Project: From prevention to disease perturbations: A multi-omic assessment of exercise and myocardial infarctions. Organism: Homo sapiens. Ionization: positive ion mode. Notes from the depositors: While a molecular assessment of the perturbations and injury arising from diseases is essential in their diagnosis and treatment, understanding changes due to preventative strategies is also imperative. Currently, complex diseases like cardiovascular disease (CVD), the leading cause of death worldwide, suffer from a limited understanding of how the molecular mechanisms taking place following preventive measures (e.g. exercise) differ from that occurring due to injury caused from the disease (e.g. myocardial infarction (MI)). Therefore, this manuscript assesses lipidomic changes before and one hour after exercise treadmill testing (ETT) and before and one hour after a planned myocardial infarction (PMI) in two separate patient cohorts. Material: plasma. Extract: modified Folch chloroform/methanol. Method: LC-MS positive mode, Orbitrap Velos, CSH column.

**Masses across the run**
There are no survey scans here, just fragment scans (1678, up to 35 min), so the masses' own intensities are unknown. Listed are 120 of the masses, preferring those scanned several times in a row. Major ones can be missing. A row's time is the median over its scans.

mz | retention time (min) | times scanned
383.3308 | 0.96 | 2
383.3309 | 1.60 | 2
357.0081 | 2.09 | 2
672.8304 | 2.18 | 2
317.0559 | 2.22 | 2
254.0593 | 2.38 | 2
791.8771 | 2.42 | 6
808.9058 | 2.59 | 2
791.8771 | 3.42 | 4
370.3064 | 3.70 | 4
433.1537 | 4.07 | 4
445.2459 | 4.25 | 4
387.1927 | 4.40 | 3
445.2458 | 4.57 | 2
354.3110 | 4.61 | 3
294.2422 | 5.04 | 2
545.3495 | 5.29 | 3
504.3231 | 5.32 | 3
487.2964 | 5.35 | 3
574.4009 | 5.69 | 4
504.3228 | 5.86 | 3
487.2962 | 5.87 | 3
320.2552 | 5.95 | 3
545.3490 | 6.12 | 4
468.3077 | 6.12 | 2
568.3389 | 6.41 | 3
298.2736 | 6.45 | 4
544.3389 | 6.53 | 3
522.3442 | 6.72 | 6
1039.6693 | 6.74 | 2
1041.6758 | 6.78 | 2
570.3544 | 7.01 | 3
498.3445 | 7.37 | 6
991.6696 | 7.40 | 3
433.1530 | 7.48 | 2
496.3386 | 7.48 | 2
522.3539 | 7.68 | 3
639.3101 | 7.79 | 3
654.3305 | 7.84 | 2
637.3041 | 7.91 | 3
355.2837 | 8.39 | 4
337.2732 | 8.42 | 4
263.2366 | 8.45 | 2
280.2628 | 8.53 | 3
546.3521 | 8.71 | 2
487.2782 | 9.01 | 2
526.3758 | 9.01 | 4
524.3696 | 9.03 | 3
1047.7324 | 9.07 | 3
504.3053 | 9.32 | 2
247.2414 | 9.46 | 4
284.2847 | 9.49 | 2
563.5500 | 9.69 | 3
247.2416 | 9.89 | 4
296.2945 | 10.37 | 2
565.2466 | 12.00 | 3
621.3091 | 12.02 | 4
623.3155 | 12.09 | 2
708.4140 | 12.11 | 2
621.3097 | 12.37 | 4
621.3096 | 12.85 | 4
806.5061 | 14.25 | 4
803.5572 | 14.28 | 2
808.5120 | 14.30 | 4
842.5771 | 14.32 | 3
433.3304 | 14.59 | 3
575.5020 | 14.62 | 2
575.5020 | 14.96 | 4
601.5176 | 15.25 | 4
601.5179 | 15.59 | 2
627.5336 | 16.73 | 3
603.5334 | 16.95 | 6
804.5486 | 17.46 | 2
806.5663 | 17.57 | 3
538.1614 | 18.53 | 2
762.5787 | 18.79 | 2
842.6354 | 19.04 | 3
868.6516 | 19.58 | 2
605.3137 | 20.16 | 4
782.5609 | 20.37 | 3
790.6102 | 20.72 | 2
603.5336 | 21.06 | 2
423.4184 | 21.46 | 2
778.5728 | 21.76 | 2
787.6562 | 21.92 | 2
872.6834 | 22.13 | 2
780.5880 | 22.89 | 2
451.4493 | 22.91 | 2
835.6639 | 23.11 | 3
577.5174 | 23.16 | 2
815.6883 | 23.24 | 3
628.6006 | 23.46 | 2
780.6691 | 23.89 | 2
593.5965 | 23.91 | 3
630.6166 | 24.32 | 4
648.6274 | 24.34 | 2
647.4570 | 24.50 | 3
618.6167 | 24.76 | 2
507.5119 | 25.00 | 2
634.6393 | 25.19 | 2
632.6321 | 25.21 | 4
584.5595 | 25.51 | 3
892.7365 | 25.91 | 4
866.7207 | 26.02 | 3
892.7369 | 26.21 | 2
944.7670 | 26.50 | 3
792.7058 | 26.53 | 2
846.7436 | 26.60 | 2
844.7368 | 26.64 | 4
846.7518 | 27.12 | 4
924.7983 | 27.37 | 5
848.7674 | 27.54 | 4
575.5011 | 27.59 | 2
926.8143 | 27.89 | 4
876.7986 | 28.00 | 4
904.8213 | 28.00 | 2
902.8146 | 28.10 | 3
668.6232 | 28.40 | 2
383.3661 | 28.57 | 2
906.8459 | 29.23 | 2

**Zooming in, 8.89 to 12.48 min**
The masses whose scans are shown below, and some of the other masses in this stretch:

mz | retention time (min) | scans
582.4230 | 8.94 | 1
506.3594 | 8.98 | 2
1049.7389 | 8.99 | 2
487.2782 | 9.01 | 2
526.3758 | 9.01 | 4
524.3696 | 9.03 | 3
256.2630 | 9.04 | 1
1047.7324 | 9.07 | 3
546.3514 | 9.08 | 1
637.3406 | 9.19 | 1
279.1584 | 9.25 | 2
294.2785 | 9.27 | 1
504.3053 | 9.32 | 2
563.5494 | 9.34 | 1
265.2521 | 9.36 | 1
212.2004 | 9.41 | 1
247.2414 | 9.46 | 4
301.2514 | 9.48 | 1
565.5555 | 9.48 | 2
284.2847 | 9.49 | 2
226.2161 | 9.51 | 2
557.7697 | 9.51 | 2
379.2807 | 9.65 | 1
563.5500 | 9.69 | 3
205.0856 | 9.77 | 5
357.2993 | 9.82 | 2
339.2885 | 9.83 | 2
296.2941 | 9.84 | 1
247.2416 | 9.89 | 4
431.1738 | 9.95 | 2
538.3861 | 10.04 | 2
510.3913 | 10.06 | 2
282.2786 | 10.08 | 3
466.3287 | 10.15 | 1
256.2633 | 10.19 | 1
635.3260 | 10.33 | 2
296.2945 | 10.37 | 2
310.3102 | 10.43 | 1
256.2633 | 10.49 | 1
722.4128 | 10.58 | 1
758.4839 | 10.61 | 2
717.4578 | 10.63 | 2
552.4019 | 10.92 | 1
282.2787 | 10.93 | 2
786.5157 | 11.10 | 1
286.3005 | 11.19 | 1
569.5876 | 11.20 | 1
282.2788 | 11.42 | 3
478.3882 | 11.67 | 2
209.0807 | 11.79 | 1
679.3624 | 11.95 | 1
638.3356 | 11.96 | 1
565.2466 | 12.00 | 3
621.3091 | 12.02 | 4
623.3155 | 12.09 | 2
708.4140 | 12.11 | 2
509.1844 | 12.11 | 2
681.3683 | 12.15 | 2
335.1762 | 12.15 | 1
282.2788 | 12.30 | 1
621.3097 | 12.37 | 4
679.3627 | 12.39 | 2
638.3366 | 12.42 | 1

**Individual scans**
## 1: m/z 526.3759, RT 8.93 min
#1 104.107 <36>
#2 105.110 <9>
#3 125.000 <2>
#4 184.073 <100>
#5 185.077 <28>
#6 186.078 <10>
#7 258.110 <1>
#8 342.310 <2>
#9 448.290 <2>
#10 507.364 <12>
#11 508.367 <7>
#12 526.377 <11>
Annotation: Best ion formula, uncertain: C26H55NO7P+. Likely class: Glycerophospholipids. The selected precursor is its M+2 isotope peak.

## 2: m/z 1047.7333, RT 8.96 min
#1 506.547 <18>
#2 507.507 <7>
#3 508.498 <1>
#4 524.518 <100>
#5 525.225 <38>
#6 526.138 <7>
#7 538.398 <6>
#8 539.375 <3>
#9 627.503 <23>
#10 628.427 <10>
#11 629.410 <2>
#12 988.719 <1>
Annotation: The ion is C52H109N2O14P2+. This scan alone may not settle the call. Some main peaks are unassigned, so the spectrum may be mixed.

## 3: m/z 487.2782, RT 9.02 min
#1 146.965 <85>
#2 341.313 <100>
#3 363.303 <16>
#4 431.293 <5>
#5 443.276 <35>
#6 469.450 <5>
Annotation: Best ion formula, uncertain: C23H45NaO7P+. This scan alone may not settle the call.

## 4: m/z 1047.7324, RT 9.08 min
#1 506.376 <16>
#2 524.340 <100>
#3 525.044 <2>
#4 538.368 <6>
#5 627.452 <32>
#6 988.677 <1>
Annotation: The ion is C52H109N2O14P2+. This scan alone may not settle the call. Some main peaks are unassigned, so the spectrum may be mixed.

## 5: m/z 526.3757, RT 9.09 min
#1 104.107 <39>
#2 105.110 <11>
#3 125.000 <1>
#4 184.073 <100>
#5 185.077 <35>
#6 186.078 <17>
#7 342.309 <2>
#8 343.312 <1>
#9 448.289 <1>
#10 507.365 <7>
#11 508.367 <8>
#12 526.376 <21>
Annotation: The ion is C26H55NO7P+. Likely class: Glycerophospholipids. The selected precursor is its M+2 isotope peak.

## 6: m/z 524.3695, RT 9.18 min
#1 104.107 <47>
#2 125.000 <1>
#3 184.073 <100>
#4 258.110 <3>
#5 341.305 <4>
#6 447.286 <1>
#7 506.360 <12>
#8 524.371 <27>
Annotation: Fragment formulas: 506.360 C26H53NO6P+, 184.073 C5H15NO4P+, 104.107 C5H14NO+. Fragments are those of a lysophosphatidylcholine. Mass fits LPC 18:0, C26H54NO7P, as [M+H]+.

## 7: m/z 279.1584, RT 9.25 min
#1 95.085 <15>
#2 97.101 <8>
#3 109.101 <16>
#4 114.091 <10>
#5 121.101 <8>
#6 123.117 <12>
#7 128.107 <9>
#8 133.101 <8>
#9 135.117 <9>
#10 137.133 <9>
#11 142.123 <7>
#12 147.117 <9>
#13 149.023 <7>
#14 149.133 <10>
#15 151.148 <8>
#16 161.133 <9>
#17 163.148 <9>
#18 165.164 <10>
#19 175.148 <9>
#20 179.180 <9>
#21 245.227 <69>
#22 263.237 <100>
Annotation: Assigned ions: 123.117 C9H15+, 109.101 C8H13+, 95.085 C7H11+. C16H23O4+; most likely C16H22O4 as [M+H]+. No structure assigned. Some main peaks are unassigned, so the spectrum may be mixed.

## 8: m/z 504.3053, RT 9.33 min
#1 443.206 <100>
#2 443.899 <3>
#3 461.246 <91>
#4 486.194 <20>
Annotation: The ion is C23H48NNaO7P+. This scan alone may not settle the call. Some main peaks are unassigned, so the spectrum may be mixed.

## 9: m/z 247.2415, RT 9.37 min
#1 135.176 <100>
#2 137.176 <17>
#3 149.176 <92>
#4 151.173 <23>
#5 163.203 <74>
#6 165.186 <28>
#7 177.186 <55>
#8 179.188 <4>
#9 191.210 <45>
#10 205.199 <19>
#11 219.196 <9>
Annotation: The ion is C18H31+. This scan alone may not settle the call. Some main peaks are unassigned, so the spectrum may be mixed.

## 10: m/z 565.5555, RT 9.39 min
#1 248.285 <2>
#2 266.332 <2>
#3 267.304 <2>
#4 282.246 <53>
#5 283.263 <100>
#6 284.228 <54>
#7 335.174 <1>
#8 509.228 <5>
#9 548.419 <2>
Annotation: Best ion formula, uncertain: C36H71N2O2+. The selected precursor is its M+2 isotope peak.

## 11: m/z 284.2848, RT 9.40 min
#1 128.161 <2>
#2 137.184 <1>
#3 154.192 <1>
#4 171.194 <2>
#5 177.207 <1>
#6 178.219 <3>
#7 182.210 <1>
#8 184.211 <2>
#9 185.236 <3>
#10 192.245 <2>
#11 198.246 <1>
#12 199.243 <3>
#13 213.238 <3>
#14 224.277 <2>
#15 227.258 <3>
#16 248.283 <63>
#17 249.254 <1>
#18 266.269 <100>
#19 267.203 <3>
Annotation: Best ion formula, uncertain: C18H36NO+. The selected precursor is its M+2 isotope peak.

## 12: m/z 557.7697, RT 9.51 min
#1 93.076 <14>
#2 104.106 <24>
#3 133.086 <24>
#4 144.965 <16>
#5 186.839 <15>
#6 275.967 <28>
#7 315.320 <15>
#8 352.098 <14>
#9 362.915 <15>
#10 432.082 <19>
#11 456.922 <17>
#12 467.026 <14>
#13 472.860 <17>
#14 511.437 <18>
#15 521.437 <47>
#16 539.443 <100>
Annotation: By mass alone: 133.086 C6H13O3+, 104.106 C5H14NO+.

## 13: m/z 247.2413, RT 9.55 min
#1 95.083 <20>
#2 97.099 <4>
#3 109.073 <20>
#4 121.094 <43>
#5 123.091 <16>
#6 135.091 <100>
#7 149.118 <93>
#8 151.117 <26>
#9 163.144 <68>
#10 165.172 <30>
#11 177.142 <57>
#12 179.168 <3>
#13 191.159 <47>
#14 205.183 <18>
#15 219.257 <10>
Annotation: The ion is C18H31+. This scan alone may not settle the call. Some main peaks are unassigned, so the spectrum may be mixed.

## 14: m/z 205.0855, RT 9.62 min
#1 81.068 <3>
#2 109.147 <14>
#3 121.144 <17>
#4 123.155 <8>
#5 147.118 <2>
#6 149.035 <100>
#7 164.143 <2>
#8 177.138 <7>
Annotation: Best ion formula, uncertain: C12H13O3+. This scan alone may not settle the call. Some main peaks are unassigned, so the spectrum may be mixed.

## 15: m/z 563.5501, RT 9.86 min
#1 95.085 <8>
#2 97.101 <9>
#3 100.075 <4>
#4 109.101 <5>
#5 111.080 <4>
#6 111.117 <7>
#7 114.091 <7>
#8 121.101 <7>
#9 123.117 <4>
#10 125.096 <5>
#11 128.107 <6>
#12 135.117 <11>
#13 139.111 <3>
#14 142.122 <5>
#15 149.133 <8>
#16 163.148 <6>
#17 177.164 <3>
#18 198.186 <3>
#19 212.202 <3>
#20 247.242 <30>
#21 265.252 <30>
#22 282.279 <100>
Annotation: Fragment formulas: 282.279 C18H36NO+, 265.252 C18H33O+, 247.242 C18H31+, 135.117 C10H15+, 97.101 C7H13+, 95.085 C7H11+. The ion is C36H71N2O2+. Likely class: Fatty Acyls.

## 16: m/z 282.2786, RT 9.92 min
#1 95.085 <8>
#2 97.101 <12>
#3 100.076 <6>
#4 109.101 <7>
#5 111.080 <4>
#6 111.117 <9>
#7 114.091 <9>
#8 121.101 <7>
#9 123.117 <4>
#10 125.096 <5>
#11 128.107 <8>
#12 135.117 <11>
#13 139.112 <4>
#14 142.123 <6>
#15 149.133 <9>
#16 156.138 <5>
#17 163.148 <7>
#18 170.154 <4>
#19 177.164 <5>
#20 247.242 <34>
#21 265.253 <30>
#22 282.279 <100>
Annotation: The precursor loses H3N (ammonia) to 265.253. FA 18:1 amide, C18H35NO, [M+H]+ (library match). Compound class: fatty acid amide.

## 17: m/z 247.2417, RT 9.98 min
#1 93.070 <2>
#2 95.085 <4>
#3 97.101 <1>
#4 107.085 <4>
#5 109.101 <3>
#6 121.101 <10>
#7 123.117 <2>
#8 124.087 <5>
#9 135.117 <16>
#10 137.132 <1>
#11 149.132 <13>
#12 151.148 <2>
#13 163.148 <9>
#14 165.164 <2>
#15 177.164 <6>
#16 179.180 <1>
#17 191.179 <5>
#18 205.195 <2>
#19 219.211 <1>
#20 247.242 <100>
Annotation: Fragment formulas: 191.179 C14H23+, 177.164 C13H21+, 163.148 C12H19+, 149.132 C11H17+, 135.117 C10H15+, 121.101 C9H13+. The ion is C18H31+.

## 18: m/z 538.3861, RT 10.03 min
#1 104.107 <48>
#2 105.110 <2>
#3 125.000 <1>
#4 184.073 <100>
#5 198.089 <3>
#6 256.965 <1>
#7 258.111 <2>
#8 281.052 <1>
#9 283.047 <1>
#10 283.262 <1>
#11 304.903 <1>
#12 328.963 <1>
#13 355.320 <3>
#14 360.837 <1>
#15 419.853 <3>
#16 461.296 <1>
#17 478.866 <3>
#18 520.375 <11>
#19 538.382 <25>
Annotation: Fragment formulas: 520.375 C27H55NO6P+, 184.073 C5H15NO4P+, 104.107 C5H14NO+. LPC 19:0, C27H56NO7P, [M+H]+; lysophosphatidylcholine by its class-specific fragments.

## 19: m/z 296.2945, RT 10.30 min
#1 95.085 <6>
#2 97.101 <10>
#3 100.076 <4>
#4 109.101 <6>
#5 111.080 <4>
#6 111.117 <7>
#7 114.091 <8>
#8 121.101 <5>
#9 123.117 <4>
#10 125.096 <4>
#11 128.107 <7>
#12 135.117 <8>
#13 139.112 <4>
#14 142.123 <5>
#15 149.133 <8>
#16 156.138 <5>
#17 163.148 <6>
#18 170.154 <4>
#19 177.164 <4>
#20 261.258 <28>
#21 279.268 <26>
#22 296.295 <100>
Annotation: Fragments: 279.268 C19H35O+, 261.258 C19H33+, 149.133 C11H17+, 135.117 C10H15+, 114.091 C6H12NO+, 97.101 C7H13+. The ion is C19H38NO+.

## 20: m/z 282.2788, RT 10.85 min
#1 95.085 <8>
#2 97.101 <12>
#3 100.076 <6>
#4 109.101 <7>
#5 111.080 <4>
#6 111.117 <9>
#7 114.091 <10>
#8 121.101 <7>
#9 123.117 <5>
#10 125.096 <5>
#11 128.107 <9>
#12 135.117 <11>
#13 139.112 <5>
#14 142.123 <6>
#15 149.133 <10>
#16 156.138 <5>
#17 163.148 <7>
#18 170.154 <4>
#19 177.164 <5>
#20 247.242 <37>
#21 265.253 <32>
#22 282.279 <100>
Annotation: Fragment formulas: 265.253 C18H33O+, 247.242 C18H31+, 97.101 C7H13+. FA 18:1 amide, C18H35NO, [M+H]+ (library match). The chain is known only by its carbons and double bonds. (fatty acid amide)

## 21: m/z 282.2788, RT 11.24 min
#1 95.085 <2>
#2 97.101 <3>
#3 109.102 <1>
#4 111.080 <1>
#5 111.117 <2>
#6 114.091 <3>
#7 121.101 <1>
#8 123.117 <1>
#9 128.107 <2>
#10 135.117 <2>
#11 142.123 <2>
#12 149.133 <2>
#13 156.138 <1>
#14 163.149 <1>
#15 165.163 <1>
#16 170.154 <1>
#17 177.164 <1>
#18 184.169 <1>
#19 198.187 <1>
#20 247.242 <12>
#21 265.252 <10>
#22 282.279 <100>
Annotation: The precursor loses H3N (ammonia) to 265.252. [M+H]+ of C18H35NO. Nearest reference: FA 18:1 amide; the fit is partial. The chain is known only by its carbons and double bonds. Class: fatty acid amide.

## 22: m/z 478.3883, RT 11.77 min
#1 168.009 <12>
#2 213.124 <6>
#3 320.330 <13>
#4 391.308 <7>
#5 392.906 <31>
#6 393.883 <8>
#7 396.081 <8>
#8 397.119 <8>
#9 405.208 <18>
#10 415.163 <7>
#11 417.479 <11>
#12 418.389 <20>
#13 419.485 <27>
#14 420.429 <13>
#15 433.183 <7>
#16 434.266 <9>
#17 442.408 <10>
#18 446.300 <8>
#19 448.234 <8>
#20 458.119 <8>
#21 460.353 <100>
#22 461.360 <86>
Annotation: Assigned ions: 461.360 C29H49O4+, 320.330 C22H42N+. The ion is C29H52NO4+.

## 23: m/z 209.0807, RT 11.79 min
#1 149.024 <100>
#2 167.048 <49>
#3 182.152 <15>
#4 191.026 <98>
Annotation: Best ion formula, uncertain: C11H13O4+. Some main peaks are unassigned, so the spectrum may be mixed.

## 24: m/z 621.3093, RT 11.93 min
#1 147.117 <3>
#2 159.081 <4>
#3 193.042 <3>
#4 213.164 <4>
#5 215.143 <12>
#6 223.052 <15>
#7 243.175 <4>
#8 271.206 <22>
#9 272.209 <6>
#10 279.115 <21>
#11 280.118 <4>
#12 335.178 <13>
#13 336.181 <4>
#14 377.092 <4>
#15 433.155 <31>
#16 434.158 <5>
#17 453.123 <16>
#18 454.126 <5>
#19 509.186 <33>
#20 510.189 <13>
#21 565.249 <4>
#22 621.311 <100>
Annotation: C33H51O7P2+; most likely C33H50O7P2 as [M+H]+. No structure assigned. Likely class: Benzene and substituted derivatives.

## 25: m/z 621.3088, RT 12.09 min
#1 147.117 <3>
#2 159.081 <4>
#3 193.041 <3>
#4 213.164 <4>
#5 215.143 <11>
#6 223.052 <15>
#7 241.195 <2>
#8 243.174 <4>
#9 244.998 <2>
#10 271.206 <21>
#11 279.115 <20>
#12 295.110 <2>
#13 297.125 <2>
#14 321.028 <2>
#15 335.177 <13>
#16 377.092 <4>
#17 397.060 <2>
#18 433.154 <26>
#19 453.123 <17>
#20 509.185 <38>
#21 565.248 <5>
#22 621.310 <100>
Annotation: Fragments: 509.185 C25H35O7P2+, 433.154 C19H31O7P2+. C33H51O7P2+; most likely C33H50O7P2 as [M+H]+. No structure assigned. Likely class: Benzene and substituted derivatives.

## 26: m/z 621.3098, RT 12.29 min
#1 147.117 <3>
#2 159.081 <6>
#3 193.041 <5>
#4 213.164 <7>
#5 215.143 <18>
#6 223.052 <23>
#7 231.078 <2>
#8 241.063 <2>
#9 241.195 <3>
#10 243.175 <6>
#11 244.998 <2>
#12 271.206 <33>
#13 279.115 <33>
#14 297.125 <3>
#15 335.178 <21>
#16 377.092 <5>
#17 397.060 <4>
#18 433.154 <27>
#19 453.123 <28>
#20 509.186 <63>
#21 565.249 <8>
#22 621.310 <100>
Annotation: Assigned product ions: 509.186 C25H35O7P2+, 271.206 C19H27O+. C33H51O7P2+; most likely C33H50O7P2 as [M+H]+. No structure assigned. Likely class: Benzene and substituted derivatives.

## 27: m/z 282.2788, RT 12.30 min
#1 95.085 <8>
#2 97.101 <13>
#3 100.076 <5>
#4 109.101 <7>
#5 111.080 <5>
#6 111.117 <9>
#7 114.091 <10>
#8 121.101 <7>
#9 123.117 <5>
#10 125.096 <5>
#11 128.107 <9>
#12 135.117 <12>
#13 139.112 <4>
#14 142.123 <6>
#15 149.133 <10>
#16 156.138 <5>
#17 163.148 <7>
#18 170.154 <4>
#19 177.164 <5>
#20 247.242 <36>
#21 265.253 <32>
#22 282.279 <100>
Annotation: Neutral losses: H3N (ammonia) to 265.253. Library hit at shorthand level: FA 18:1 amide | C18H35NO | [M+H]+. The chain is known only by its carbons and double bonds. Class: fatty acid amide.

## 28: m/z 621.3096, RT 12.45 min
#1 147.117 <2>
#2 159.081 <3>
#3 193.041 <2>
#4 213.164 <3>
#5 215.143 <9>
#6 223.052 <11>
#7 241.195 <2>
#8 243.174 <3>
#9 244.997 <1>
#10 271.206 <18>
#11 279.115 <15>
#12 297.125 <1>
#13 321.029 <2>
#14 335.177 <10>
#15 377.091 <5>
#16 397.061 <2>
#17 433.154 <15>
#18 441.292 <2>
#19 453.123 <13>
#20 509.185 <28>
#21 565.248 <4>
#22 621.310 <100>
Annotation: Fragment formulas: 509.185 C25H35O7P2+, 271.206 C19H27O+. C33H51O7P2+; most likely C33H50O7P2 as [M+H]+. No structure assigned. Likely class: Benzene and substituted derivatives.

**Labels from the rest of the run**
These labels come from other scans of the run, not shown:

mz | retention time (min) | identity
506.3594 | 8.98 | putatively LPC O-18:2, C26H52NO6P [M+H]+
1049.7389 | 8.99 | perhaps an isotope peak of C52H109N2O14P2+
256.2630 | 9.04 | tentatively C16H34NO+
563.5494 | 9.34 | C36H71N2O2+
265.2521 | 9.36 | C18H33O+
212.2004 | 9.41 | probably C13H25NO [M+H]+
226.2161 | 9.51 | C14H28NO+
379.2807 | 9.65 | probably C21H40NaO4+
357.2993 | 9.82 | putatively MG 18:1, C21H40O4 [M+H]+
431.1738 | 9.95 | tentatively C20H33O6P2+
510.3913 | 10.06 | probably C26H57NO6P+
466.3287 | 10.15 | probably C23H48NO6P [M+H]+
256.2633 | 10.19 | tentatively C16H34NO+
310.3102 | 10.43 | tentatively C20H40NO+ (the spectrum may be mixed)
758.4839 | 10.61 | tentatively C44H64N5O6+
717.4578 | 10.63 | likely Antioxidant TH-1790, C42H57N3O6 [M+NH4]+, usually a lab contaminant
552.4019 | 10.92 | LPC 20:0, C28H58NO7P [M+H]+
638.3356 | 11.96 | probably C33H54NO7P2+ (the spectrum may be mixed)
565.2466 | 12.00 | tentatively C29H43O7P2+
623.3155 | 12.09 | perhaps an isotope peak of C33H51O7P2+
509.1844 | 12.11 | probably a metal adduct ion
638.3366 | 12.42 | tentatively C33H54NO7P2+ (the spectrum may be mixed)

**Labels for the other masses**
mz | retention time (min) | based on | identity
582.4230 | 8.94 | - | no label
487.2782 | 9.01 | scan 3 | tentatively C23H45NaO7P+
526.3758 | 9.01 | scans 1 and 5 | perhaps an isotope peak of C26H55NO7P+
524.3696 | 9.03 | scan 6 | LPC 18:0, C26H54NO7P [M+H]+
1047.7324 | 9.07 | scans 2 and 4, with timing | probably [2M+H]+ of the molecule that gives 524.3696 (LPC 18:0)
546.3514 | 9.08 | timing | probably [M+Na]+ of the molecule that gives 524.3696 (LPC 18:0)
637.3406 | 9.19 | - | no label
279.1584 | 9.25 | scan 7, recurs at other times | probably C16H22O4 [M+H]+ (the spectrum may be mixed) (perhaps background, or a peak's tail)
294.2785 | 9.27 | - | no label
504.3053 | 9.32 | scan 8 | probably C23H48NNaO7P+ (the spectrum may be mixed)
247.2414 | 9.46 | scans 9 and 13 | probably C18H31+ (the spectrum may be mixed)
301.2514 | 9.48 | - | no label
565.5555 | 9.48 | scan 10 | perhaps an isotope peak of C36H71N2O2+
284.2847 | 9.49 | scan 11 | perhaps an isotope peak of C18H36NO+
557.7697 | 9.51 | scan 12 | no label
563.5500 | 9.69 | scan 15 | C36H71N2O2+
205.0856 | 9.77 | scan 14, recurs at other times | tentatively C12H13O3+ (the spectrum may be mixed) (perhaps background, or a peak's tail)
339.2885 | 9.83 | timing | probably [M+H-H2O]+ of the molecule that gives 357.2993 (putatively MG 18:1)
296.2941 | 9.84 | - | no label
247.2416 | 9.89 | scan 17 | C18H31+
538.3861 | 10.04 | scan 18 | LPC 19:0, C27H56NO7P [M+H]+
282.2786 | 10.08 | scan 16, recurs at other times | putatively FA 18:1 amide, C18H35NO [M+H]+, usually a lab contaminant (perhaps background, or a peak's tail)
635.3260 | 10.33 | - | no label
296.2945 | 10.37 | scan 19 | C19H38NO+
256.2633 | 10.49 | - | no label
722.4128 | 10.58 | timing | probably [M+Na]+ of the molecule that gives 717.4578 (likely Antioxidant TH-1790), usually a lab contaminant
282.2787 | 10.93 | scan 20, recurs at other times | putatively FA 18:1 amide, C18H35NO [M+H]+, usually a lab contaminant (perhaps background, or a peak's tail)
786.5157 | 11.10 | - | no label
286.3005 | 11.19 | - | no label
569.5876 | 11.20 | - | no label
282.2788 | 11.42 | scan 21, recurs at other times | tentatively FA 18:1 amide or an isomer, C18H35NO [M+H]+, usually a lab contaminant (perhaps background, or a peak's tail)
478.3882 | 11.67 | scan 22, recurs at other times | C29H52NO4+ (perhaps background, or a peak's tail)
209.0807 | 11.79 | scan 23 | tentatively C11H13O4+ (the spectrum may be mixed)
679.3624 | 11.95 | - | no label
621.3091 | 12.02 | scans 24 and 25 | probably C33H50O7P2 [M+H]+
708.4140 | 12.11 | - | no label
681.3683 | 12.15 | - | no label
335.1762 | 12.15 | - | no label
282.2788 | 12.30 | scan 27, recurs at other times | putatively FA 18:1 amide, C18H35NO [M+H]+, usually a lab contaminant (perhaps background, or a peak's tail)
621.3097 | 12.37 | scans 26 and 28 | probably C33H50O7P2 [M+H]+
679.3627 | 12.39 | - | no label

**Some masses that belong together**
- At 9.03 min, 3 masses probably come from one molecule, LPC 18:0 (C26H54NO7P): 524.3696 [M+H]+, 546.3514 [M+Na]+ and 1047.7324 [2M+H]+.
- At 9.82 min, 2 masses probably come from one molecule, putatively MG 18:1 (C21H40O4): 357.2993 [M+H]+ and 339.2885 [M+H-H2O]+.
- At 10.63 min, 2 masses probably come from one molecule, likely Antioxidant TH-1790 (C42H57N3O6), usually a lab contaminant: 717.4578 [M+NH4]+ and 722.4128 [M+Na]+.